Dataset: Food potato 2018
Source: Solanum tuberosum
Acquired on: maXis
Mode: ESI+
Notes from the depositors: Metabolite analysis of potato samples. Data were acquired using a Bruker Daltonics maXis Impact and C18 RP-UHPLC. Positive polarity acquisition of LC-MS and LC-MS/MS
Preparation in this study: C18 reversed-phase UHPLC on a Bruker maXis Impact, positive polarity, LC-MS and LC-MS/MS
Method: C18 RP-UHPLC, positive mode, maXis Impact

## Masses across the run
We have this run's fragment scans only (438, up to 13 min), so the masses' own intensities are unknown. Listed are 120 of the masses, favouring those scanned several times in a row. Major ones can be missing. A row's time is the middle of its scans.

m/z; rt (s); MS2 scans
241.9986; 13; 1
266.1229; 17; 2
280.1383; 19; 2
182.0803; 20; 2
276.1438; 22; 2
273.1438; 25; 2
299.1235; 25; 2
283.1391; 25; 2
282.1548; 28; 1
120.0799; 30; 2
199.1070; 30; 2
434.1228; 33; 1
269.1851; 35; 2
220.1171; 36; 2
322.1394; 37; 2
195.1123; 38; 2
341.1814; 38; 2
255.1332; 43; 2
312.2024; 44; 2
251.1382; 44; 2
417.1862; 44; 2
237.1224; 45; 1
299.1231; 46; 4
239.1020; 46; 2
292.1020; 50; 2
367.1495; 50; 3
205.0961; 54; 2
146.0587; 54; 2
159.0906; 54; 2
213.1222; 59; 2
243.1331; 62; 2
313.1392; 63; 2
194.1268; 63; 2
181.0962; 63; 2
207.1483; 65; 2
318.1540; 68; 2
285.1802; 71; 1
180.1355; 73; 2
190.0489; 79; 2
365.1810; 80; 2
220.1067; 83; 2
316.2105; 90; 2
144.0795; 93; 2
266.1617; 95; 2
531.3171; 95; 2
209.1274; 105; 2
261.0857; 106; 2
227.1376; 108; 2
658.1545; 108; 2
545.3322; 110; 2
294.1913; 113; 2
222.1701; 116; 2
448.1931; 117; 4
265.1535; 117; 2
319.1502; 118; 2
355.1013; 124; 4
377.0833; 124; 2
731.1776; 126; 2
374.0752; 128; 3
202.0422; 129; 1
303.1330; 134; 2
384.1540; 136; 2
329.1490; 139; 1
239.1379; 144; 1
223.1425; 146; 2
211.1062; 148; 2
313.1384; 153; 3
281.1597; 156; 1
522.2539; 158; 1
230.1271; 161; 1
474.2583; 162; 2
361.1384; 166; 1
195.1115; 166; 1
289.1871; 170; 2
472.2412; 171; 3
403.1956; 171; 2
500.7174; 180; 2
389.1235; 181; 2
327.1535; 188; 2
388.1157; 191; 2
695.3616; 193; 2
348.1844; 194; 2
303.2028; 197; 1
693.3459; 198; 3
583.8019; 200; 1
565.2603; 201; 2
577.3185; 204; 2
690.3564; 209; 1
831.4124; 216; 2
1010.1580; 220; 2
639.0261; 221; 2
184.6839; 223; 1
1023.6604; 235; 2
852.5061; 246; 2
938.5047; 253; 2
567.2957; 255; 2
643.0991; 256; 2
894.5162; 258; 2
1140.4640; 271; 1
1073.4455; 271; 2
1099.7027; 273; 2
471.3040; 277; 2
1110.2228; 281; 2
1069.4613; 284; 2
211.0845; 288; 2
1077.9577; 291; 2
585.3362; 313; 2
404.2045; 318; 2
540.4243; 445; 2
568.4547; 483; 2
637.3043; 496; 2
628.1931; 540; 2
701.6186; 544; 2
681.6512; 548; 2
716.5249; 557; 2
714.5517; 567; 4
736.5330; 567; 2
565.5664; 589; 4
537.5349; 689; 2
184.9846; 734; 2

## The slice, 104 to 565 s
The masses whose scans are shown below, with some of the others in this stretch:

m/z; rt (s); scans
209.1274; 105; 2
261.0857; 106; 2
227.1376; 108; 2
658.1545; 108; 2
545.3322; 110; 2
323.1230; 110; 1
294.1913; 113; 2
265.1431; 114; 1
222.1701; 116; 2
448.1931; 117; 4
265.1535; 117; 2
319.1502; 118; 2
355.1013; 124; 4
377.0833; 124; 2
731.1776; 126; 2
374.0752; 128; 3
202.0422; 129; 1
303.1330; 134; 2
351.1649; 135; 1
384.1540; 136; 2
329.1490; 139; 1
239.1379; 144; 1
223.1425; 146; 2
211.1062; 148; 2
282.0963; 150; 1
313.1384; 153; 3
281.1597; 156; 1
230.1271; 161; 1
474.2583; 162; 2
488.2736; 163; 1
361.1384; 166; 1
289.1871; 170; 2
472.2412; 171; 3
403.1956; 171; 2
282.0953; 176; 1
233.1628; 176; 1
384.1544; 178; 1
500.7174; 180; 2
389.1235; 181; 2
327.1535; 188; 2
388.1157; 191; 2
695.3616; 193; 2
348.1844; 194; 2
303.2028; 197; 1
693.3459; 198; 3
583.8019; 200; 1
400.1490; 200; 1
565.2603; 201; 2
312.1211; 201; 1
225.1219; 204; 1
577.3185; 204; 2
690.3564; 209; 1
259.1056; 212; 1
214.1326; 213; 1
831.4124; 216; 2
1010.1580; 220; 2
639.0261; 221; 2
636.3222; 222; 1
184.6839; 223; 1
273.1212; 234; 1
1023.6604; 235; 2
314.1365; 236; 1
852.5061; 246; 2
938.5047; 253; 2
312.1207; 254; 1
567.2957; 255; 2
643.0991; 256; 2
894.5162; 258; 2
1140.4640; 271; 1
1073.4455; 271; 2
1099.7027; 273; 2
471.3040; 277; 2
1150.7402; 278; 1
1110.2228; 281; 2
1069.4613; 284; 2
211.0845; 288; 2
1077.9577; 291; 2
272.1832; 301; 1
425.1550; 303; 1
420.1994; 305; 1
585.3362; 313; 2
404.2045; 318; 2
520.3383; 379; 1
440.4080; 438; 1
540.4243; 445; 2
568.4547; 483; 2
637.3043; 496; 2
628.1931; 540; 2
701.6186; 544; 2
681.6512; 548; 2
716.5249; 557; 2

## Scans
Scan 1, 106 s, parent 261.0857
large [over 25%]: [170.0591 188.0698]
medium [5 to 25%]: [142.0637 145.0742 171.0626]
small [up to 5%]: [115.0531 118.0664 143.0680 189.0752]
[M+H]+ of C13H12N2O4; best candidate, uncertain: O=C(O)C1Cc2c([nH]c3ccccc23)C(C(=O)O)N1. (p = 0.59).
Peak assignments:
  115.0531: C9H7+
  142.0637: C10H8N+
  145.0742: C9H9N2+
  170.0591: C11H8NO+ loss of C2H5NO3
  188.0698: C11H10NO2+ loss of C2H3NO2
Structure candidates for C13H12N2O4 [M+H]+, most likely first:
  O=C(O)C1Cc2c([nH]c3ccccc23)C(C(=O)O)N1, p=0.59
  none of these, p=0.41

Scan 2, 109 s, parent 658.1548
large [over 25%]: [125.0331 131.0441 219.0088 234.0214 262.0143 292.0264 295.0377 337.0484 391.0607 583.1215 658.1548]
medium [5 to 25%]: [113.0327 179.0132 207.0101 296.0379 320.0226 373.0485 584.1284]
Tentative composition C26H32N3O15S+. (p = 0.59).
Peak assignments:
  113.0327: C4H5N2O2+
  125.0331: C5H5N2O2+
  131.0441: C4H7N2O3+
  583.1215: C24H27N2O13S+ loss of C2H5NO2
  584.1284: C23H26N3O15+ loss of C3H6S
  658.1548: precursor

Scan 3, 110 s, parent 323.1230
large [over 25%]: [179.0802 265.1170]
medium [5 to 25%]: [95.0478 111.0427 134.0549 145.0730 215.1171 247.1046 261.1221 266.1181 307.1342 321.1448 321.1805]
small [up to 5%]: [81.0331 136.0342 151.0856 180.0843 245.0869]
Candidate ion formulas, none certain: C15H19N2O6+ 0.35. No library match.

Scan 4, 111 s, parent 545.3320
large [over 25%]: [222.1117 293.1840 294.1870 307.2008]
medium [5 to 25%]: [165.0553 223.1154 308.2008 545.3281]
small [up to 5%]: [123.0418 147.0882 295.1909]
C29H45N4O6+; most likely C29H44N4O6 as [M+H]+. No structure assigned. (p = 0.99). Likely class: Phenols.
Peak assignments:
  222.1117: C12H16NO3+
  293.1840: C16H25N2O3+
  308.2008: C21H26NO+
  545.3281: precursor

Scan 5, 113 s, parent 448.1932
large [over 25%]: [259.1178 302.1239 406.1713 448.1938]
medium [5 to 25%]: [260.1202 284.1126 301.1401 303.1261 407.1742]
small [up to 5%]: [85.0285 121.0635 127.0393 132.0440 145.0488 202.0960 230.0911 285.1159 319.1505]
[M+H]+ of C19H25N7O6; best candidate, uncertain: NC1=NC2NCC(CNc3ccc(C(=O)NC(CCC(=O)O)C(=O)O)cc3)NC2C(=O)N1. (p = 0.57). Likely class: Carboxylic acids and derivatives.
Peak assignments:
  121.0635: C8H9O+
  259.1178: C13H15N4O2+
  302.1239: C14H16N5O3+
  406.1713: C18H24N5O6+ loss of CH2N2
  448.1938: precursor
Structure candidates for C19H25N7O6 [M+H]+, most likely first:
  NC1=NC2NCC(CNc3ccc(C(=O)NC(CCC(=O)O)C(=O)O)cc3)NC2C(=O)N1, p=0.57
  none of these, p=0.43

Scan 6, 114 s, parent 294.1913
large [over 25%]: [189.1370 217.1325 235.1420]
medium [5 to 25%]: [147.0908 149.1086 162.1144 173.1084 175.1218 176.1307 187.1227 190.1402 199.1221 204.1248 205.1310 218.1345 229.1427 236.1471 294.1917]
C14H24N5O2+; most likely C14H23N5O2 as [M+H]+. No structure assigned. This scan alone may not settle the call. (p = 0.86).
Peak assignments:
  147.0908: C9H11N2+
  175.1218: C11H15N2+
  187.1227: C12H15N2+
  189.1370: C12H17N2+
  199.1221: C13H15N2+
  205.1310: C12H17N2O+ loss of C2H7N3O
  217.1325: C13H17N2O+ loss of CH7N3O
  229.1427: C13H17N4+
  235.1420: C13H19N2O2+ loss of CH5N3
  294.1917: precursor

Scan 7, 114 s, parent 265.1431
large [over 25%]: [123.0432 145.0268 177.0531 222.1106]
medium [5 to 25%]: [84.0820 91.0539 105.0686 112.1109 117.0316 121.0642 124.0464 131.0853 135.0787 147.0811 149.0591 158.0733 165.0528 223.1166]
Tentative composition C15H21O4+. (p = 0.74).
Peak assignments:
  91.0539: C7H7+
  105.0686: C8H9+
  117.0316: C8H5O+
  121.0642: C8H9O+
  123.0432: C7H7O2+
  131.0853: C10H11+
  135.0787: C9H11O+
  145.0268: C9H5O2+
  149.0591: C9H9O2+
  165.0528: C9H9O3+
  177.0531: C10H9O3+ loss of C5H12O

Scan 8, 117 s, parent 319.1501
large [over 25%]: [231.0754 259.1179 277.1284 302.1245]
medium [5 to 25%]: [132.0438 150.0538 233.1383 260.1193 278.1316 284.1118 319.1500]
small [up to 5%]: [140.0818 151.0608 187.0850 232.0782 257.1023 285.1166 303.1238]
Tentative composition C14H19N6O3+. This scan alone may not settle the call. (p = 0.75).
Peak assignments:
  132.0438: C8H6NO+
  150.0538: C8H8NO2+
  151.0608: C6H7N4O+
  231.0754: C12H11N2O3+ loss of C2H8N4
  233.1383: C12H17N4O+ loss of C2H2N2O2
  259.1179: C13H15N4O2+ loss of CH4N2O
  277.1284: C13H17N4O3+ loss of CH2N2
  284.1118: C14H14N5O2+ loss of H2O + NH3
  302.1245: C14H16N5O3+ loss of NH3
  319.1500: precursor

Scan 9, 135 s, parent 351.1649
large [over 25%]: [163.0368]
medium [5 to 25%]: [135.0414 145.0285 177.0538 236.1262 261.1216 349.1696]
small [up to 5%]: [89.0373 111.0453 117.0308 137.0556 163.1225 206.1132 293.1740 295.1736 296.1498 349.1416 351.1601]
Tentative composition C16H23N4O5+. (p = 0.51).
Peak assignments:
  145.0285: C9H5O2+
  163.0368: C9H7O3+
  177.0538: C10H9O3+
  236.1262: C13H18NO3+
  261.1216: C14H17N2O3+ loss of C2H6N2O2
  351.1601: precursor

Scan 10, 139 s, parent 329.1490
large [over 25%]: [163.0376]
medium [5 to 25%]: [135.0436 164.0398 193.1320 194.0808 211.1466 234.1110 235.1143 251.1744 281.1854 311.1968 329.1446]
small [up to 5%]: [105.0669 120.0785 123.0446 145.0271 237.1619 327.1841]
Tentative composition C18H21N2O4+. (p = 0.79).
Peak assignments:
  120.0785: C8H10N+
  135.0436: C8H7O2+
  145.0271: C9H5O2+
  163.0376: C9H7O3+
  193.1320: C11H17N2O+
  194.0808: C10H12NO3+
  211.1466: C16H19+
  234.1110: C13H16NO3+ loss of C5H5NO
  329.1446: precursor
Structure candidates for C18H20N2O4 [M+H]+, most likely first:
  O=Cc1ccn(CCCCNC(=O)C=Cc2ccc(O)c(O)c2)c1, p=0.39
  none of these, p=0.61

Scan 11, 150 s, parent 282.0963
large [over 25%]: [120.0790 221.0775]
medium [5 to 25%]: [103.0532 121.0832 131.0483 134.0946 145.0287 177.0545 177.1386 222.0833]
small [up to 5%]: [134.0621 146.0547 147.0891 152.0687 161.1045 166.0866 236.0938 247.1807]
Ion C13H16NO6+; neutral C13H15NO6, RDBE 7; structure open.
Peak assignments:
  103.0532: C8H7+
  120.0790: C8H10N+
  131.0483: C9H7O+
  134.0946: C9H12N+
  152.0687: C8H10NO2+
  177.0545: C10H9O3+
  221.0775: C12H13O4+ loss of CH3NO2

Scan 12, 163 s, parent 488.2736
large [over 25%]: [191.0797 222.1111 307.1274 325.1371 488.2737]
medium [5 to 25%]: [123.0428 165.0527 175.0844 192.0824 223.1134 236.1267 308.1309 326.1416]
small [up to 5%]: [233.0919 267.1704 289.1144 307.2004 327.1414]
Candidate ion formulas, none certain: C26H38N3O6+ 0.15. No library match.

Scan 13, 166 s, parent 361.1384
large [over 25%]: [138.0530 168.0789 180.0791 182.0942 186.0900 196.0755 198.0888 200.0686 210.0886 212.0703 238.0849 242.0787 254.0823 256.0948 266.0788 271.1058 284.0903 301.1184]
C18H21N2O6+; most likely C18H20N2O6 as [M+H]+. No structure assigned. (p = 0.93).
Peak assignments:
  138.0530: C7H8NO2+
  168.0789: C12H10N+
  180.0791: C13H10N+
  182.0942: C13H12N+
  186.0900: C12H12NO+
  196.0755: C13H10NO+
  198.0888: C13H12NO+
  200.0686: C12H10NO2+
  210.0886: C14H12NO+
  212.0703: C13H10NO2+
  238.0849: C15H12NO2+
  242.0787: C14H12NO3+
  256.0948: C15H14NO3+
  266.0788: C16H12NO3+
  271.1058: C15H15N2O3+ loss of C3H6O3
  284.0903: C16H14NO4+ loss of C2H7NO2

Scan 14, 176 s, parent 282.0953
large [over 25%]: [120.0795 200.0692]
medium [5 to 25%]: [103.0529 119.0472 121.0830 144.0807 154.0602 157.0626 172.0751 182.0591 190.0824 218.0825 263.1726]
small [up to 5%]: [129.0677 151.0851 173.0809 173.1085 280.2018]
C13H16NO6+; most likely C13H15NO6 as [M+H]+. No structure assigned. (p = 0.97). Likely class: Carboxylic acids and derivatives.
Peak assignments:
  103.0529: C8H7+
  119.0472: C8H7O+
  120.0795: C8H10N+
  129.0677: C10H9+
  144.0807: C10H10N+
  157.0626: C11H9O+
  172.0751: C11H10NO+
  182.0591: C12H8NO+
  200.0692: C12H10NO2+
Structure candidates for C13H15NO6 [M+H]+, most likely first:
  O=C(O)CC(O)C(=O)NC(Cc1ccccc1)C(=O)O (in silico), p=0.13
  O=C(CC(O)C(=O)O)NC(Cc1ccccc1)C(=O)O (in silico), p=0.07
  none of these, p=0.80

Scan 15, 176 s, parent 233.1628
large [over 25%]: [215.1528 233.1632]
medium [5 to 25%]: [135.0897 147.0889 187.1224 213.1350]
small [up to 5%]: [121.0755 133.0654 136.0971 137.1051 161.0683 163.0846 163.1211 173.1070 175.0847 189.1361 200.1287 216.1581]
C14H21N2O+; most likely C14H20N2O as [M+H]+. No structure assigned. (p = 0.82).
Peak assignments:
  121.0755: C7H9N2+
  135.0897: C8H11N2+ loss of C6H10O
  137.1051: C8H13N2+ loss of C6H8O
  161.0683: C9H9N2O+ loss of C5H12
  163.0846: C9H11N2O+ loss of C5H10
  163.1211: C10H15N2+ loss of C4H6O
  173.1070: C11H13N2+ loss of C3H8O
  175.0847: C10H11N2O+ loss of C4H10
  187.1224: C12H15N2+ loss of C2H6O
  189.1361: C12H17N2+ loss of C2H4O
  215.1528: C14H19N2+ loss of H2O
  233.1632: precursor

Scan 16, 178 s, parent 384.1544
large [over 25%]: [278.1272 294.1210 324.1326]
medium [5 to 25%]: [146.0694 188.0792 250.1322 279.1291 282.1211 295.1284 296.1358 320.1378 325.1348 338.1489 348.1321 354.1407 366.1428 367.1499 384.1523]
Tentative composition C20H22N3O5+. (p = 0.59).
Peak assignments:
  146.0694: C8H8N3+
  188.0792: C10H10N3O+
  250.1322: C16H16N3+
  278.1272: C17H16N3O+
  282.1211: C16H16N3O2+
  294.1210: C17H16N3O2+ loss of C3H6O3
  296.1358: C17H18N3O2+ loss of C3H4O3
  320.1378: C19H18N3O2+ loss of CH2O2 + H2O
  324.1326: C18H18N3O3+ loss of C2H4O2
  338.1489: C19H20N3O3+ loss of CH2O2
  348.1321: C20H18N3O3+ loss of 2 H2O
  354.1407: C19H20N3O4+ loss of CH2O
  366.1428: C20H20N3O4+ loss of H2O
  384.1523: precursor

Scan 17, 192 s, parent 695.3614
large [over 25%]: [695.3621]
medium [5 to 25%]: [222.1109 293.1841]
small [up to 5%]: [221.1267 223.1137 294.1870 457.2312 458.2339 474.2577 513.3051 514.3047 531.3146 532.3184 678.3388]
C37H51N4O9+; most likely C37H50N4O9 as [M+H]+. No structure assigned. (p = 0.99). Likely class: Phenols.
Peak assignments:
  221.1267: C12H17N2O2+
  222.1109: C12H16NO3+
  293.1841: C16H25N2O3+
  695.3621: precursor
Structure candidates for C37H50N4O9 [M+H]+, most likely first:
  NCCCN(CCCCN(CCCNC(=O)CCc1ccc(O)c(O)c1)C(=O)CCc1ccc(O)c(O)c1)C(=O)CCc1ccc(O)c(O)c1, p=0.19
  O=C(CCc1ccc(O)c(O)c1)NCCCNCCCCN(CCCNC(=O)CCc1ccc(O)c(O)c1)C(=O)CCc1ccc(O)c(O)c1 (in silico), p=0.19
  none of these, p=0.62

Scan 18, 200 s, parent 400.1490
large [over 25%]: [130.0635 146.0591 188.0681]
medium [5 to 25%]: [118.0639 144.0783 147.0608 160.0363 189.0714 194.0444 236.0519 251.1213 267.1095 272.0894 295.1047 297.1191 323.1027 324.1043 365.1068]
C20H22N3O6+; most likely C20H21N3O6 as [M+H]+. No structure assigned. (p = 0.90). Likely class: Carboxylic acids and derivatives.
Peak assignments:
  118.0639: C8H8N+
  130.0635: C9H8N+
  144.0783: C10H10N+
  146.0591: C9H8NO+
  188.0681: C11H10NO2+
  194.0444: C9H8NO4+
  236.0519: C11H10NO5+
  267.1095: C16H15N2O2+
  272.0894: C15H14NO4+
  295.1047: C17H15N2O3+
  297.1191: C17H17N2O3+
  365.1068: C20H17N2O5+ loss of H2O + NH3

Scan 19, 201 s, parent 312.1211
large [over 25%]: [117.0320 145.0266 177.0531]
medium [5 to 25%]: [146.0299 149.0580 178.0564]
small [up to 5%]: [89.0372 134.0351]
Composition C18H18NO4+; not identified further. (p = 1.00).
Peak assignments:
  117.0320: C8H5O+
  145.0266: C9H5O2+
  149.0580: C9H9O2+
  177.0531: C10H9O3+

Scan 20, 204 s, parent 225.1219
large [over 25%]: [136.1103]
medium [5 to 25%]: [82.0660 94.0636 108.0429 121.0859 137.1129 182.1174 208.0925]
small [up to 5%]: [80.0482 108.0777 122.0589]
C11H17N2O3+; most likely C11H16N2O3 as [M+H]+. No structure assigned. (p = 0.99). Likely class: Carboxylic acids and derivatives.
Peak assignments:
  80.0482: C5H6N+
  94.0636: C6H8N+
  108.0429: C6H6NO+
  121.0859: C5H13O3+
  136.1103: C9H14N+ loss of C2H3NO3
  182.1174: C10H16NO2+ loss of HNCO

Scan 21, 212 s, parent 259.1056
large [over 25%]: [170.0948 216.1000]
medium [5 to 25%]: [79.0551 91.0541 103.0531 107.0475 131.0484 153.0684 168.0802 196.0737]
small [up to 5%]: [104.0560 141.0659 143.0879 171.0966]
C14H15N2O3+; most likely C14H14N2O3 as [M+H]+. No structure assigned. (p = 0.99).
Peak assignments:
  91.0541: C7H7+
  103.0531: C8H7+
  107.0475: C7H7O+
  131.0484: C9H7O+
  141.0659: C6H9N2O2+
  153.0684: C12H9+
  168.0802: C12H10N+ loss of C2H5NO3
  170.0948: C12H12N+ loss of C2H3NO3
  196.0737: C13H10NO+ loss of CH5NO2
  216.1000: C13H14NO2+ loss of HNCO
Structure candidates for C14H14N2O3 [M+H]+, most likely first:
  NC(=O)c1cccn1C(Cc1ccccc1)C(=O)O (in silico), p=0.09
  NC(=O)c1ccn(C(Cc2ccccc2)C(=O)O)c1 (in silico), p=0.08
  none of these, p=0.83

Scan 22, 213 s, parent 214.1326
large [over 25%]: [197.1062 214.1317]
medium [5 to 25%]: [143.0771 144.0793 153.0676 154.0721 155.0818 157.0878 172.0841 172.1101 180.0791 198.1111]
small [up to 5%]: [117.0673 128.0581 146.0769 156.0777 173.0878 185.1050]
C13H16N3+; most likely C13H15N3 as [M+H]+. No structure assigned. (p = 0.98).
Peak assignments:
  144.0793: C10H10N+ loss of C3H6N2
  153.0676: C12H9+ loss of CH7N3
  172.0841: C10H10N3+ loss of C3H6
  172.1101: C12H14N+ loss of CH2N2
  185.1050: C12H13N2+ loss of CH3N
  197.1062: C13H13N2+ loss of NH3
  214.1317: precursor

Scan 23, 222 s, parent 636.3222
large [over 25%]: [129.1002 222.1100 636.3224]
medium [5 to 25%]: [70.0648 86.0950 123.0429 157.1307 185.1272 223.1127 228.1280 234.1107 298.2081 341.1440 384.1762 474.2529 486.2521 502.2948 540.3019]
By mass alone: 86.0950 C5H12N+, 70.0648 C4H8N+. Possible markers: 86.0950 (leucine or isoleucine immonium). No formula scored well. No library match.

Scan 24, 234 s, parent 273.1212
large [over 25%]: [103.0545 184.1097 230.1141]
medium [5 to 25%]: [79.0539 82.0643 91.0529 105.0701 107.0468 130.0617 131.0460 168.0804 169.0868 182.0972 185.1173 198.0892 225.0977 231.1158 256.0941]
C15H17N2O3+; most likely C15H16N2O3 as [M+H]+. No structure assigned. (p = 0.99).
Peak assignments:
  79.0539: C6H7+
  82.0643: C5H8N+
  91.0529: C7H7+
  103.0545: C8H7+
  105.0701: C8H9+
  107.0468: C7H7O+
  168.0804: C12H10N+
  184.1097: C13H14N+ loss of C2H3NO3
  198.0892: C13H12NO+ loss of C2H5NO2
  230.1141: C14H16NO2+ loss of HNCO
  256.0941: C15H14NO3+ loss of NH3

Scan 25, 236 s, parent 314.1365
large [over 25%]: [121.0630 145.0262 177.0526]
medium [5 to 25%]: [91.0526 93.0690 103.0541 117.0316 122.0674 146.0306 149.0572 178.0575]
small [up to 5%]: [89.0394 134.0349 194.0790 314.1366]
feruloyltyramine, C18H19NO4, [M+H]+, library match (level 2). SMILES COc1cc(C=CC(=O)NCCc2ccc(O)cc2)ccc1O. Class: Phenols.
Peak assignments:
  91.0526: C7H7+ benzyl/tropylium
  93.0690: C7H9+
  103.0541: C8H7+
  117.0316: C8H5O+
  121.0630: C8H9O+ from *CCc1ccc(O)cc1
  145.0262: C9H5O2+
  149.0572: C9H9O2+ from *C=Cc1ccc(O)c(OC)c1
  177.0526: C10H9O3+ feruloyl acylium
  194.0790: C10H12NO3+ from *NC(=O)C=Cc1ccc(O)c(OC)c1
  314.1366: precursor

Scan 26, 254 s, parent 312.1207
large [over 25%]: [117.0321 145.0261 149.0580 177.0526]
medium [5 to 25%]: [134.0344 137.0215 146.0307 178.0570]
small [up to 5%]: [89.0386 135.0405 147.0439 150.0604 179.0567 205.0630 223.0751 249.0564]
Composition C18H18NO4+; not identified further. (p = 1.00).
Peak assignments:
  117.0321: C8H5O+
  137.0215: C7H5O3+
  145.0261: C9H5O2+
  149.0580: C9H9O2+
  177.0526: C10H9O3+
  223.0751: C15H11O2+ loss of C3H7NO2

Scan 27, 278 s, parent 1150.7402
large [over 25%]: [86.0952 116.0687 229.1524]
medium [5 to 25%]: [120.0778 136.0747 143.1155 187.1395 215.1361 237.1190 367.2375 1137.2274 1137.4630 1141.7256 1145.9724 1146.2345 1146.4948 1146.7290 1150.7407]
By mass alone: 116.0687 C5H10NO2+, 86.0952 C5H12N+. Possible markers: 86.0952 (leucine or isoleucine immonium). No formula scored well. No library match.

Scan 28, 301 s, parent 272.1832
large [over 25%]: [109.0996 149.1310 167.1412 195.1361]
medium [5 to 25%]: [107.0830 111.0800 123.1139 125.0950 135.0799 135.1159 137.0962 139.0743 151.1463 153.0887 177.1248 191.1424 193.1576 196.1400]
C14H26NO4+; most likely C14H22O4 as [M+NH4]+. No structure assigned. (p = 0.98).
Peak assignments:
  109.0996: C8H13+
  111.0800: C7H11O+
  125.0950: C8H13O+
  135.0799: C9H11O+
  135.1159: C10H15+
  137.0962: C9H13O+
  139.0743: C8H11O2+
  149.1310: C11H17+
  151.1463: C11H19+
  153.0887: C9H13O2+
  167.1412: C11H19O+
  177.1248: C12H17O+
  191.1424: C13H19O+
  193.1576: C13H21O+ loss of CH5NO3
  195.1361: C12H19O2+ loss of C2H7NO2

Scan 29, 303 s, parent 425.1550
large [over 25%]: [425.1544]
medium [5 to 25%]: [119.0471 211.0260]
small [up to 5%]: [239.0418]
C22H26NaO7+; most likely C22H26O7 as [M+Na]+. No structure assigned. (p = 0.91) Likely class: Benzene and substituted derivatives. Another ion of the same compound would help confirm this.

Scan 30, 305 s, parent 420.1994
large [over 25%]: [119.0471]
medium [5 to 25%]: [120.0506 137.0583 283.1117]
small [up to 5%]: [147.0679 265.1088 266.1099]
Appears at about the same time as scan 29, and together they fit one molecule, C22H26O7, as [M+Na]+ there and [M+NH4]+ here. So this ion is probably C22H30NO7+.
Peak assignments:
  119.0471: C8H7O+
  137.0583: C8H9O2+

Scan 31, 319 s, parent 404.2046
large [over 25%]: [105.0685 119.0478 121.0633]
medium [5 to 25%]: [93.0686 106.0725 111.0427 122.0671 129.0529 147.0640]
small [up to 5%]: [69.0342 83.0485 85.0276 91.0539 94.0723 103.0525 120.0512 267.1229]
C22H30NO6+; most likely C22H26O6 as [M+NH4]+. No structure assigned. (p = 0.96).
Peak assignments:
  83.0485: C5H7O+
  93.0686: C7H9+
  105.0685: C8H9+
  111.0427: C6H7O2+
  119.0478: C8H7O+
  121.0633: C8H9O+
  129.0529: C6H9O3+
  147.0640: C6H11O4+
Structure candidates for C22H26O6 [M+NH4]+, most likely first:
  Cc1ccc(C2OC3COC(c4ccc(C)cc4)OC3C(C(O)CO)O2)cc1, p=0.47
  Cc1ccc(C2OCC(C(O)C(O)C3COC(c4ccc(C)cc4)O3)O2)cc1, p=0.09
  Cc1ccccc1C1OC2COC(c3ccccc3C)OC2C(C(O)CO)O1, p=0.04
  Cc1ccc(C2OCC(C3OC(c4ccc(C)cc4)OC3C(O)CO)O2)cc1, p=0.03
  none of these, p=0.37

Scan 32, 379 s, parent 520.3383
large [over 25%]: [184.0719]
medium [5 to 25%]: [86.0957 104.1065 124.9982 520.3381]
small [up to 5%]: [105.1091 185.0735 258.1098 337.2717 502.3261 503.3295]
Fragments are those of a lysophosphatidylcholine. Mass fits LPC 18:2, C26H50NO7P, as [M+H]+.
Peak assignments:
  86.0957: C5H12N+
  104.1065: C5H14NO+
  124.9982: C2H6O4P+
  184.0719: C5H15NO4P+
  502.3261: C26H49NO6P+ loss of H2O
  520.3381: precursor

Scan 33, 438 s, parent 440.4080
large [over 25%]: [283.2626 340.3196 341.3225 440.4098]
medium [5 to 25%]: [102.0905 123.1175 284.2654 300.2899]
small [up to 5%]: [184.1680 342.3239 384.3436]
C27H54NO3+; most likely C27H53NO3 as [M+H]+. No structure assigned. (p = 0.94).
Peak assignments:
  102.0905: C5H12NO+
  283.2626: C18H35O2+
  340.3196: C21H42NO2+
  440.4098: precursor
Structure candidates for C27H53NO3 [M+H]+, most likely first:
  CCCCCCCCCCCCCCCC(=O)OCCN1C(C)(C)CC(O)CC1(C)C (in silico), p=0.20
  none of these, p=0.80

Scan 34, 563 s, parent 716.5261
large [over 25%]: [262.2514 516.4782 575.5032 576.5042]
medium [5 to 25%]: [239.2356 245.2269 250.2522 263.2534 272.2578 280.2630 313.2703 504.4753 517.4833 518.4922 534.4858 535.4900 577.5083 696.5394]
C39H75NO8P+; most likely C39H74NO8P as [M+H]+. No structure assigned. (p = 0.93). Likely class: Glycerophospholipids.
Peak assignments:
  239.2356: C16H31O+
  250.2522: C17H32N+
  262.2514: C18H32N+
  272.2578: C16H34NO2+
  280.2630: C18H34NO+
  313.2703: C19H37O3+
  504.4753: C33H62NO2+
  534.4858: C34H64NO3+
  575.5032: C37H67O4+

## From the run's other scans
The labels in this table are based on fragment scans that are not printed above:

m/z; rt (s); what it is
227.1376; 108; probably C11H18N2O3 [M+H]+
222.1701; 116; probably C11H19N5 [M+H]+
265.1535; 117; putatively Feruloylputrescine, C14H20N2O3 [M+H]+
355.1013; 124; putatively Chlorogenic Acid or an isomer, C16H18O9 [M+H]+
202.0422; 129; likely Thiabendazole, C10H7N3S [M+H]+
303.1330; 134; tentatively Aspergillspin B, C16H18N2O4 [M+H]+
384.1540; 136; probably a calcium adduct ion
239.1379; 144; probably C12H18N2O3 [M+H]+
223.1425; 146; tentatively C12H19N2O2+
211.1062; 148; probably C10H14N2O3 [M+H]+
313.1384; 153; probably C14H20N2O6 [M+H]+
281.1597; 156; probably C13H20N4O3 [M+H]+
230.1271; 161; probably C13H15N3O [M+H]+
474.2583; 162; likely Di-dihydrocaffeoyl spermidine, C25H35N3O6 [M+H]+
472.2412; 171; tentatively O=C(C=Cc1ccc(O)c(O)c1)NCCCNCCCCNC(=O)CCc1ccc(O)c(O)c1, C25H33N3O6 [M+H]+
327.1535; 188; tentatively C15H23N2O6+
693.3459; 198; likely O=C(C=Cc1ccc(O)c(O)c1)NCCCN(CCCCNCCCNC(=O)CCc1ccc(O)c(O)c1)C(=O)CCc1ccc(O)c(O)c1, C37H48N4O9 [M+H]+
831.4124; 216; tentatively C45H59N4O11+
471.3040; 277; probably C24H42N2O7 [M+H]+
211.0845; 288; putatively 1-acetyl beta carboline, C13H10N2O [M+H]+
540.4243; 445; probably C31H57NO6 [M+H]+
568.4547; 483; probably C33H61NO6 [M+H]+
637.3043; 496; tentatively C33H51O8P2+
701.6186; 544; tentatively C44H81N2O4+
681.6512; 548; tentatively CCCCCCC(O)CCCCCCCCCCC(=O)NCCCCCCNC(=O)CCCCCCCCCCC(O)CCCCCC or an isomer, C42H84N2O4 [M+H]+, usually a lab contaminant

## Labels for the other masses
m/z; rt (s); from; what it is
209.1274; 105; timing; probably [M+H-H2O]+ of the molecule that gives 227.1376 (C11H18N2O3)
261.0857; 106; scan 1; tentatively O=C(O)C1Cc2c([nH]c3ccccc23)C(C(=O)O)N1, C13H12N2O4 [M+H]+
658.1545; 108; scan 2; tentatively C26H32N3O15S+
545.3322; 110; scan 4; probably C29H44N4O6 [M+H]+
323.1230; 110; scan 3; unlabelled
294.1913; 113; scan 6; probably C14H23N5O2 [M+H]+
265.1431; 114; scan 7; tentatively C15H21O4+
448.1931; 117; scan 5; tentatively NC1=NC2NCC(CNc3ccc(C(=O)NC(CCC(=O)O)C(=O)O)cc3)NC2C(=O)N1, C19H25N7O6 [M+H]+
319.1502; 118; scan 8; tentatively C14H19N6O3+
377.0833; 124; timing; probably [M+Na]+ of the molecule that gives 355.1013 (putatively Chlorogenic Acid or an isomer)
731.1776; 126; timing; probably [2M+Na]+ of the molecule that gives 355.1013 (putatively Chlorogenic Acid or an isomer)
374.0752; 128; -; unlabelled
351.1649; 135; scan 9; tentatively C16H23N4O5+
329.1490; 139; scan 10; tentatively C18H21N2O4+
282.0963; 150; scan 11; C13H16NO6+
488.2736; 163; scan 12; unlabelled
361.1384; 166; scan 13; probably C18H20N2O6 [M+H]+
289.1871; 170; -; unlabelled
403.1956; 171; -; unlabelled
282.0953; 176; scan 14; probably C13H15NO6 [M+H]+
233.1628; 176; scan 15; probably C14H20N2O [M+H]+
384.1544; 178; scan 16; tentatively C20H22N3O5+
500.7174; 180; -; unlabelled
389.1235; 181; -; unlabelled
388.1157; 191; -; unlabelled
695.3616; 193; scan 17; probably C37H50N4O9 [M+H]+
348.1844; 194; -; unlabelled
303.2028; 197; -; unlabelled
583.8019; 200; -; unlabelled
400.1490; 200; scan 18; probably C20H21N3O6 [M+H]+
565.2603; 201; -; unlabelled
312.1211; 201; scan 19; C18H18NO4+
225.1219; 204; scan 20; probably C11H16N2O3 [M+H]+
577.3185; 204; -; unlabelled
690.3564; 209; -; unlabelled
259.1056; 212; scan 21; probably C14H14N2O3 [M+H]+
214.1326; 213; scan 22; probably C13H15N3 [M+H]+
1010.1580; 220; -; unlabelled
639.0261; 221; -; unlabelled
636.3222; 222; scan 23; unlabelled
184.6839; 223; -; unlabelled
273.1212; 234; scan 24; probably C15H16N2O3 [M+H]+
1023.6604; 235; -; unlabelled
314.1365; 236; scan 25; putatively feruloyltyramine, C18H19NO4 [M+H]+
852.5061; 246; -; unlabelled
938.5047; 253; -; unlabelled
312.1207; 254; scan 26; C18H18NO4+
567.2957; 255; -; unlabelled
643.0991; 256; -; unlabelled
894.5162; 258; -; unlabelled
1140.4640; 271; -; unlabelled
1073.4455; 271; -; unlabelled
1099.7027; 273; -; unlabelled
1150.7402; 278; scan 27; unlabelled
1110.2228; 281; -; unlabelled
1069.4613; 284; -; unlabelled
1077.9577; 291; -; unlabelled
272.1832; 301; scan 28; probably C14H22O4 [M+NH4]+
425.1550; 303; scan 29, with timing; probably [M+Na]+ of the molecule that gives 420.1994 (C22H26O7)
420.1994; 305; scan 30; probably C22H26O7 [M+NH4]+
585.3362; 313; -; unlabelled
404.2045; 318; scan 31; probably C22H26O6 [M+NH4]+
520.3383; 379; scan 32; LPC 18:2, C26H50NO7P [M+H]+
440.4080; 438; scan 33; probably C27H53NO3 [M+H]+
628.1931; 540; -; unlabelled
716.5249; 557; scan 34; probably C39H74NO8P [M+H]+

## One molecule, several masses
- At 108 s, 2 masses probably come from one molecule, C11H18N2O3: 227.1376 [M+H]+ and 209.1274 [M+H-H2O]+.
- At 124 s, 3 masses probably come from one molecule, putatively Chlorogenic Acid or an isomer (C16H18O9): 355.1013 [M+H]+, 377.0833 [M+Na]+ and 731.1776 [2M+Na]+.
- At 305 s, 2 masses probably come from one molecule, C22H26O7: 420.1994 [M+NH4]+ and 425.1550 [M+Na]+.